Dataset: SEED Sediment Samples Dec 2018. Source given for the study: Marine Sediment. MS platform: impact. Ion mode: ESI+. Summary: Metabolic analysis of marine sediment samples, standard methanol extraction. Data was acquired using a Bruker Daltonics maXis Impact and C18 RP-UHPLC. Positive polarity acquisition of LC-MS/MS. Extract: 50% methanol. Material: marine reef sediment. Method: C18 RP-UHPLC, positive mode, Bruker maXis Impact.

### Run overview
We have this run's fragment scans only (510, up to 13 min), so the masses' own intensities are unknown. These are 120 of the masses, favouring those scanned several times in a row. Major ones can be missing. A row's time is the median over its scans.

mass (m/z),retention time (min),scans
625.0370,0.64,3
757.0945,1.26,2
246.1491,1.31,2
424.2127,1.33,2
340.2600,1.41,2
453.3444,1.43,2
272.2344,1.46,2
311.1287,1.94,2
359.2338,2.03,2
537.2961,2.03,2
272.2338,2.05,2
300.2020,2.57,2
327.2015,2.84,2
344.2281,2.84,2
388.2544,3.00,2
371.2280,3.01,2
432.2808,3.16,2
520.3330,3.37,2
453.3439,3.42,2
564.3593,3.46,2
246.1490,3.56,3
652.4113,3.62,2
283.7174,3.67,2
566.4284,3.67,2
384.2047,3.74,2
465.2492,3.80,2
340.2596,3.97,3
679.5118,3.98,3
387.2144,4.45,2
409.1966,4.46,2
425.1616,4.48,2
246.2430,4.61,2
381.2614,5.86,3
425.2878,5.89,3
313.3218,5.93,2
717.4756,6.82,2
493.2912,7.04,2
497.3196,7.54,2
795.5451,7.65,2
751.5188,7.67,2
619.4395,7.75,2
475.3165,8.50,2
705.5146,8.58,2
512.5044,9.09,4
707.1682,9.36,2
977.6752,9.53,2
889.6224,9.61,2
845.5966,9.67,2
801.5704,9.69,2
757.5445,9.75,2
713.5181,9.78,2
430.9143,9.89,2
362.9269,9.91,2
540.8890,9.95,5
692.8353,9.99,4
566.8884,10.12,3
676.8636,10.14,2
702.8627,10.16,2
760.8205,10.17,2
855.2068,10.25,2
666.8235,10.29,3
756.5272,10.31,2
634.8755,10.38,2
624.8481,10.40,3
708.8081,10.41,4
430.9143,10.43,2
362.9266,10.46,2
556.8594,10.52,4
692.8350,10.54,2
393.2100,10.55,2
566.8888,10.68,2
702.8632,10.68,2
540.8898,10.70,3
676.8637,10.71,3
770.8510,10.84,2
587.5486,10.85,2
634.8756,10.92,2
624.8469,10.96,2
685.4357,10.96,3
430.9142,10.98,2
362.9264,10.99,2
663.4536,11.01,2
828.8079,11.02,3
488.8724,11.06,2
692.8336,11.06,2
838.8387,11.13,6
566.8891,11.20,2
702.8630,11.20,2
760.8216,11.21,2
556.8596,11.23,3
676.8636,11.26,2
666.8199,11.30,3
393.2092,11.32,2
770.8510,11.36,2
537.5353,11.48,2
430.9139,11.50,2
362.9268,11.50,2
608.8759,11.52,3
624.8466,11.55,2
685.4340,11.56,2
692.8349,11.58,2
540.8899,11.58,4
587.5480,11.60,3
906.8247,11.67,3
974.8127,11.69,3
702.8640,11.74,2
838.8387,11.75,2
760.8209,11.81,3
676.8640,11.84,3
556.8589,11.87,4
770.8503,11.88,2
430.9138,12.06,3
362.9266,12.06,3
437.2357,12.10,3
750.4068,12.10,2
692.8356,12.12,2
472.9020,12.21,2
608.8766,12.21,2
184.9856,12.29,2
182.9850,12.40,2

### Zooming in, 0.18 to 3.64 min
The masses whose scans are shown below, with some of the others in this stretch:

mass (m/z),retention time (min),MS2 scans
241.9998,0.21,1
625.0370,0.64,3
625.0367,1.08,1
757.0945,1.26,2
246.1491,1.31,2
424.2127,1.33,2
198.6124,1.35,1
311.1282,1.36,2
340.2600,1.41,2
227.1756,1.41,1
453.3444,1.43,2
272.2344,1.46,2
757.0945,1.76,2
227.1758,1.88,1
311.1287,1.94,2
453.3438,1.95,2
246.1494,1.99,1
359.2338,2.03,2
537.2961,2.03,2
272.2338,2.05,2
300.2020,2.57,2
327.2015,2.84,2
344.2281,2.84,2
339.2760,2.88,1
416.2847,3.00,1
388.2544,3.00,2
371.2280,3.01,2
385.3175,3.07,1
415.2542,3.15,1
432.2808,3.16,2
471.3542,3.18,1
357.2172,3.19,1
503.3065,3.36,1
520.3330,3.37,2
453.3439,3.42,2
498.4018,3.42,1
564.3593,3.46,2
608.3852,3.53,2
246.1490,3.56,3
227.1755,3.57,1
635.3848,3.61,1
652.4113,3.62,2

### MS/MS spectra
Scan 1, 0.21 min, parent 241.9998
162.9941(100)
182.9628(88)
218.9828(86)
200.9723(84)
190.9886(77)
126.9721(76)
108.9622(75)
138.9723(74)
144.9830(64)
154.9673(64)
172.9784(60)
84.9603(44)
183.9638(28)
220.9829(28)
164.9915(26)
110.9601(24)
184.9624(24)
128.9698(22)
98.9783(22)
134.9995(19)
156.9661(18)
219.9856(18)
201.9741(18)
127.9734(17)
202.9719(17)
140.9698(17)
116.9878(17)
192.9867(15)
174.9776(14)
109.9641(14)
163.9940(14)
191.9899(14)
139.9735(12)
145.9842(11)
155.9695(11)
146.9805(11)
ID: Reads as inorganic or metal-containing ion.

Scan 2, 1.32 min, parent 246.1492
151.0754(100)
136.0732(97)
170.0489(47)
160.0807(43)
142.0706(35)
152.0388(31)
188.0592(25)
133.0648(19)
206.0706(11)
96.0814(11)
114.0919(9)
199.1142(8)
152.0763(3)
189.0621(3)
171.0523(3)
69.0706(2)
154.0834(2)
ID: Not annotated.

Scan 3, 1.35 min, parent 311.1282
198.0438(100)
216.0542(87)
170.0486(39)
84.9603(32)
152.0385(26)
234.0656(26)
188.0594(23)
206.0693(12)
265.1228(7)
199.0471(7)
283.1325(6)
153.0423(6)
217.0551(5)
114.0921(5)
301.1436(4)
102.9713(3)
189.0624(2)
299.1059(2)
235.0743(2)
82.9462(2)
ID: Probably not a sample metabolite as such: calcium adduct ion, CaC13H23N2O4+.

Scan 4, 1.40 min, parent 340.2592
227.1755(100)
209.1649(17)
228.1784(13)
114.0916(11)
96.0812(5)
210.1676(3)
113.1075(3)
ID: Tentative composition C18H34N3O3+.
Possible structures for C18H33N3O3 [M+H]+ (probability):
- O=C1CCCCCNC(=O)CCCCCNC(=O)CCCCCN1 0.45
- other 0.55
Peaks:
- 227.1755: C12H23N2O2+
- 209.1649: C12H21N2O+
- 114.0916: C6H12NO+
- 96.0812: C6H10N+

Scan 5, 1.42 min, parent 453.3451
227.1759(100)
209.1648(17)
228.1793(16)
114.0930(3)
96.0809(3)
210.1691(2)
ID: Tentative composition C24H45N4O4+.
Peaks:
- 227.1759: C12H23N2O2+
- 209.1648: C12H21N2O+

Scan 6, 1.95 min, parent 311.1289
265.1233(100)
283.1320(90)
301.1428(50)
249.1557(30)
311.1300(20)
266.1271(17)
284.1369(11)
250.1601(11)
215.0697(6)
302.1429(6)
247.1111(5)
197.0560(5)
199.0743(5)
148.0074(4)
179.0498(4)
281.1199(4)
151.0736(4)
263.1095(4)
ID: Tentative composition C19H19O4+.

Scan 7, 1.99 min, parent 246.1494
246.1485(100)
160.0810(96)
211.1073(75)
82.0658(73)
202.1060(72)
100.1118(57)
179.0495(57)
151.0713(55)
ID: Tentative composition C15H20NO2+. Much of the strong signal is not assigned to this ion.

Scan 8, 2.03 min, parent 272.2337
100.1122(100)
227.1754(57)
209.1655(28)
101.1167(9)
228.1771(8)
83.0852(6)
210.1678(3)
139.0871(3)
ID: Precursor loses C2H7N to 227.1754. Tentative formulas, best first: C14H30N3O2+, score 0.59. If right, neutral C14H29N3O2, [M+H]+. Under C14H30N3O2+: peaks explained: 227.1754 C12H23N2O2+, 209.1655 C12H21N2O+, 100.1122 C6H14N+, 83.0852 C6H11+.

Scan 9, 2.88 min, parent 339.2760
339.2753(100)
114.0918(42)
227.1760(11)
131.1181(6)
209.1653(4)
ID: Tentative composition C18H35N4O2+.
Peaks:
- 339.2753: precursor
- 227.1760: C12H23N2O2+
- 209.1653: C12H21N2O+
- 131.1181: C6H15N2O+
- 114.0918: C6H12NO+

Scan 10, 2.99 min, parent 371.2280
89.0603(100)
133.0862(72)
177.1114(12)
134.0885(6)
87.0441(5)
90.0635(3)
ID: [M+H]+ of C16H34O9: Octaethylene glycol, OCCOCCOCCOCCOCCOCCOCCOCCO. Likely class: Organooxygen compounds.
Possible structures for C16H34O9 [M+H]+ (probability):
- Octaethylene glycol, OCCOCCOCCOCCOCCOCCOCCOCCO 0.92
- other 0.08
Peaks:
- 133.0862: C6H13O3+ (piece *CCOCCOCCO)
- 89.0603: C4H9O2+ (piece *CCOCCO)
- 87.0441: C4H7O2+

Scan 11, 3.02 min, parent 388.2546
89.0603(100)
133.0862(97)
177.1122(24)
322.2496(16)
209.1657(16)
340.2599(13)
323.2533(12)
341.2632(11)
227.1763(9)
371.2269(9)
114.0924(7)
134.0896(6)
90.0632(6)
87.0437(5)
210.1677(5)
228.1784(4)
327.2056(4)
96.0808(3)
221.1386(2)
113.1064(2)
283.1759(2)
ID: Elutes with scan 10, and the two masses fit one molecule, C16H34O9, as [M+H]+ there and [M+NH4]+ here. [M+NH4]+ of C16H34O9, probably Octaethylene glycol, OCCOCCOCCOCCOCCOCCOCCOCCO.
Possible structures for C16H34O9 [M+NH4]+ (probability):
- Octaethylene glycol, OCCOCCOCCOCCOCCOCCOCCOCCO 0.90
- other 0.10
Peaks:
- 371.2269: C16H35O9+ loss of NH3
- 177.1122: C8H17O4+ (piece *CCOCCOCCOCCO)
- 133.0862: C6H13O3+ (piece *CCOCCOCCO)
- 89.0603: C4H9O2+ (piece *CCOCCO)
- 87.0437: C4H7O2+

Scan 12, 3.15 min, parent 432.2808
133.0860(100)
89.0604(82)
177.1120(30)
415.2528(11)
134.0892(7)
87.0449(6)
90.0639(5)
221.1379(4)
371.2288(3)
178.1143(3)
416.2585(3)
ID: [M+NH4]+ of C18H38O10, probably Nonaethylene glycol, OCCOCCOCCOCCOCCOCCOCCOCCOCCO. Likely class: Organooxygen compounds.
Possible structures for C18H38O10 [M+NH4]+ (probability):
- Nonaethylene glycol, OCCOCCOCCOCCOCCOCCOCCOCCOCCO 0.88
- other 0.12
Peaks:
- 221.1379: C10H21O5+ (piece *CCOCCOCCOCCOCCO)
- 177.1120: C8H17O4+ (piece *CCOCCOCCOCCO)
- 133.0860: C6H13O3+ (piece *CCOCCOCCO)
- 89.0604: C4H9O2+ (piece *CCOCCO)
- 87.0449: C4H7O2+

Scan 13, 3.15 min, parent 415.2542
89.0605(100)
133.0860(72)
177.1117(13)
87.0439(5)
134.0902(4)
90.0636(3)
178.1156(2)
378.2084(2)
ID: Comes out with scan 12, and together they fit one molecule, C18H38O10, as [M+NH4]+ there and [M+H]+ here. [M+H]+ of C18H38O10: Nonaethylene glycol, OCCOCCOCCOCCOCCOCCOCCOCCOCCO. Likely class: Organooxygen compounds.
Possible structures for C18H38O10 [M+H]+ (probability):
- Nonaethylene glycol, OCCOCCOCCOCCOCCOCCOCCOCCOCCO 0.92
- other 0.08
Peaks:
- 177.1117: C8H17O4+ (piece *CCOCCOCCOCCO)
- 133.0860: C6H13O3+ (piece *CCOCCOCCO)
- 89.0605: C4H9O2+ (piece *CCOCCO)
- 87.0439: C4H7O2+

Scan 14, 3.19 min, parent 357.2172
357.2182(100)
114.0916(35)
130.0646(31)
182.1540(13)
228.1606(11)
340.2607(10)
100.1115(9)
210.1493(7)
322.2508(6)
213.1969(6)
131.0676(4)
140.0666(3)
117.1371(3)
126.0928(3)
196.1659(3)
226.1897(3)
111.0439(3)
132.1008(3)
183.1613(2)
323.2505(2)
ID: Tentative composition C21H29N2O3+.
Peaks:
- 357.2182: precursor
- 228.1606: C12H22NO3+
- 210.1493: C12H20NO2+
- 182.1540: C11H20NO+
- 130.0646: C9H8N+
- 114.0916: C6H12NO+
- 111.0439: C6H7O2+
- 100.1115: C6H14N+

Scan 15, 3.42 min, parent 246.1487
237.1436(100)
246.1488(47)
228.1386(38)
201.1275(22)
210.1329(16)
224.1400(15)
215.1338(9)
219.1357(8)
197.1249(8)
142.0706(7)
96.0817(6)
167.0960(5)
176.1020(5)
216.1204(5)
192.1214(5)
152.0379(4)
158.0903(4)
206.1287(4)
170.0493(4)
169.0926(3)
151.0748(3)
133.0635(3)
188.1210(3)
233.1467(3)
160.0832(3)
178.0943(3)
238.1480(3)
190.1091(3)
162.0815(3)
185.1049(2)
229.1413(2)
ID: Precursor loses H2O to 228.1386, CH3NO to 201.1275.

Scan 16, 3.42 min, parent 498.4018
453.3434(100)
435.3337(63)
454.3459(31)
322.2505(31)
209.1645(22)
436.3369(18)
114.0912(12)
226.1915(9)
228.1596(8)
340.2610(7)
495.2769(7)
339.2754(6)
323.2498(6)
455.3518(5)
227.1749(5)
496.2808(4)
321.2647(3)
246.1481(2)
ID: Precursor loses C2H7N to 453.3434.

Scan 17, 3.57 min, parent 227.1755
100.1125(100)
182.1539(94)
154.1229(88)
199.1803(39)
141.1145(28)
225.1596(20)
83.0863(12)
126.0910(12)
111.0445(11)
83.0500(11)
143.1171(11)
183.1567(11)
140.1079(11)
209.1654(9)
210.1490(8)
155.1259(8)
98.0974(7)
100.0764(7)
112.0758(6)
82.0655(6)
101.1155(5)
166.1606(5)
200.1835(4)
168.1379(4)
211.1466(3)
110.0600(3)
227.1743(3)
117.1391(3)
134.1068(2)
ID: [M+H]+ of C12H22N2O2; best candidate, uncertain: 1,8-diazacyclotetradecane-2,7-dione, O=C1CCCCC(=O)NCCCCCCN1.
Possible structures for C12H22N2O2 [M+H]+ (probability):
- 1,8-diazacyclotetradecane-2,7-dione, O=C1CCCCC(=O)NCCCCCCN1 0.58
- other 0.42
Peaks:
- 227.1743: precursor
- 210.1490: C12H20NO2+ loss of NH3
- 209.1654: C12H21N2O+ loss of H2O
- 199.1803: C11H23N2O+ loss of CO
- 182.1539: C11H20NO+ loss of CH3NO
- 168.1379: C10H18NO+ loss of C2H5NO
- 154.1229: C9H16NO+ loss of C3H7NO
- 143.1171: C7H15N2O+ loss of C5H8O
- 140.1079: C8H14NO+ loss of C4H9NO
- 126.0910: C7H12NO+
- 112.0758: C6H10NO+
- 111.0445: C6H7O2+
- 100.1125: C6H14N+
- 100.0764: C5H10NO+
- 98.0974: C6H12N+
- 83.0863: C6H11+
- 83.0500: C5H7O+
- 82.0655: C5H8N+

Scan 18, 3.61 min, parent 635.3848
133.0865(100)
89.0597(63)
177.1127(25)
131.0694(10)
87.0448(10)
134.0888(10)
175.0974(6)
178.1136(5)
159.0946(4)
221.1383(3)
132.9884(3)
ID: [M+H]+ of C28H58O15, probably HO-PEG14-OH, OCCOCCOCCOCCOCCOCCOCCOCCOCCOCCOCCOCCOCCOCCO. Likely class: Organooxygen compounds.
Possible structures for C28H58O15 [M+H]+ (probability):
- HO-PEG14-OH, OCCOCCOCCOCCOCCOCCOCCOCCOCCOCCOCCOCCOCCOCCO 0.81
- other 0.19
Peaks:
- 177.1127: C8H17O4+ (piece *CCOCCOCCOCCO)
- 175.0974: C8H15O4+
- 133.0865: C6H13O3+ (piece *CCOCCOCCO)
- 89.0597: C4H9O2+ (piece *CCOCCO)
- 87.0448: C4H7O2+

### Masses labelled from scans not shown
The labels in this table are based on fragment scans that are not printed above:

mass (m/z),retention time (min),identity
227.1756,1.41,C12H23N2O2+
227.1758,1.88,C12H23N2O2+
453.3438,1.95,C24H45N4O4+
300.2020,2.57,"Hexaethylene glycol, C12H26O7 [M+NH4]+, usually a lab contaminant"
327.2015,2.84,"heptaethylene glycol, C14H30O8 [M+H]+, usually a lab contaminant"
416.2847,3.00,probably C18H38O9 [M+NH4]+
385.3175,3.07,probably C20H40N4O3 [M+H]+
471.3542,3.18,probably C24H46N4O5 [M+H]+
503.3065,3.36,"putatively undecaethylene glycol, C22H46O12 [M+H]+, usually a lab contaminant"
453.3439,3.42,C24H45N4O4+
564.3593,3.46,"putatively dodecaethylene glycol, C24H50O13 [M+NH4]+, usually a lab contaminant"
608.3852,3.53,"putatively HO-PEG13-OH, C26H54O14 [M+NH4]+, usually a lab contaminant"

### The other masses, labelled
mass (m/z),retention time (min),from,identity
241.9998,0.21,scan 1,probably an inorganic or metal-containing ion
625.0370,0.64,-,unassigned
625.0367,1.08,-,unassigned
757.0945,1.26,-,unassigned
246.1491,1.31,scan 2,unassigned
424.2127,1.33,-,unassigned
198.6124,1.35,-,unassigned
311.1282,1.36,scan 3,probably a calcium adduct ion
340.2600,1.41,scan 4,tentatively C18H34N3O3+
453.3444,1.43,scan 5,tentatively C24H45N4O4+
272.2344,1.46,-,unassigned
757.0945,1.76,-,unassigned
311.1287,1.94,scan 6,tentatively C19H19O4+
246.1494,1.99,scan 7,tentatively C15H20NO2+ (the spectrum may be mixed)
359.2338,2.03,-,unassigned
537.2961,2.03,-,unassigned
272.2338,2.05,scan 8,unassigned
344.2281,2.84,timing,"probably [M+NH4]+ of the molecule that gives 327.2015 (heptaethylene glycol), usually a lab contaminant"
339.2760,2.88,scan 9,tentatively C18H35N4O2+
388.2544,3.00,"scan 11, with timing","probably [M+NH4]+ of the molecule that gives 371.2280 (Octaethylene glycol), usually a lab contaminant"
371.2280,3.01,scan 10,"Octaethylene glycol, C16H34O9 [M+H]+, usually a lab contaminant"
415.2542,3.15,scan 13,"Nonaethylene glycol, C18H38O10 [M+H]+, usually a lab contaminant"
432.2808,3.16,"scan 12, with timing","probably [M+NH4]+ of the molecule that gives 415.2542 (Nonaethylene glycol), usually a lab contaminant"
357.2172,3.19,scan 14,tentatively C21H29N2O3+
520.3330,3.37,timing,"probably [M+NH4]+ of the molecule that gives 503.3065 (putatively undecaethylene glycol), usually a lab contaminant"
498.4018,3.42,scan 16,unassigned
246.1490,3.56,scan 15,unassigned
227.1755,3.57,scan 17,"tentatively 1,8-diazacyclotetradecane-2,7-dione, C12H22N2O2 [M+H]+, usually a lab contaminant"
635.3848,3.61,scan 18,"likely HO-PEG14-OH, C28H58O15 [M+H]+, usually a lab contaminant"
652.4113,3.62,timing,"probably [M+NH4]+ of the molecule that gives 635.3848 (likely HO-PEG14-OH), usually a lab contaminant"

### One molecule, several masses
- At 2.84 min, 2 masses probably come from one molecule, heptaethylene glycol (C14H30O8), usually a lab contaminant: 327.2015 [M+H]+ and 344.2281 [M+NH4]+.
- At 3.01 min, 2 masses probably come from one molecule, Octaethylene glycol (C16H34O9), usually a lab contaminant: 371.2280 [M+H]+ and 388.2544 [M+NH4]+.
- At 3.15 min, 2 masses probably come from one molecule, Nonaethylene glycol (C18H38O10), usually a lab contaminant: 415.2542 [M+H]+ and 432.2808 [M+NH4]+.
- At 3.36 min, 2 masses probably come from one molecule, putatively undecaethylene glycol (C22H46O12), usually a lab contaminant: 503.3065 [M+H]+ and 520.3330 [M+NH4]+.
- At 3.61 min, 2 masses probably come from one molecule, likely HO-PEG14-OH (C28H58O15), usually a lab contaminant: 635.3848 [M+H]+ and 652.4113 [M+NH4]+.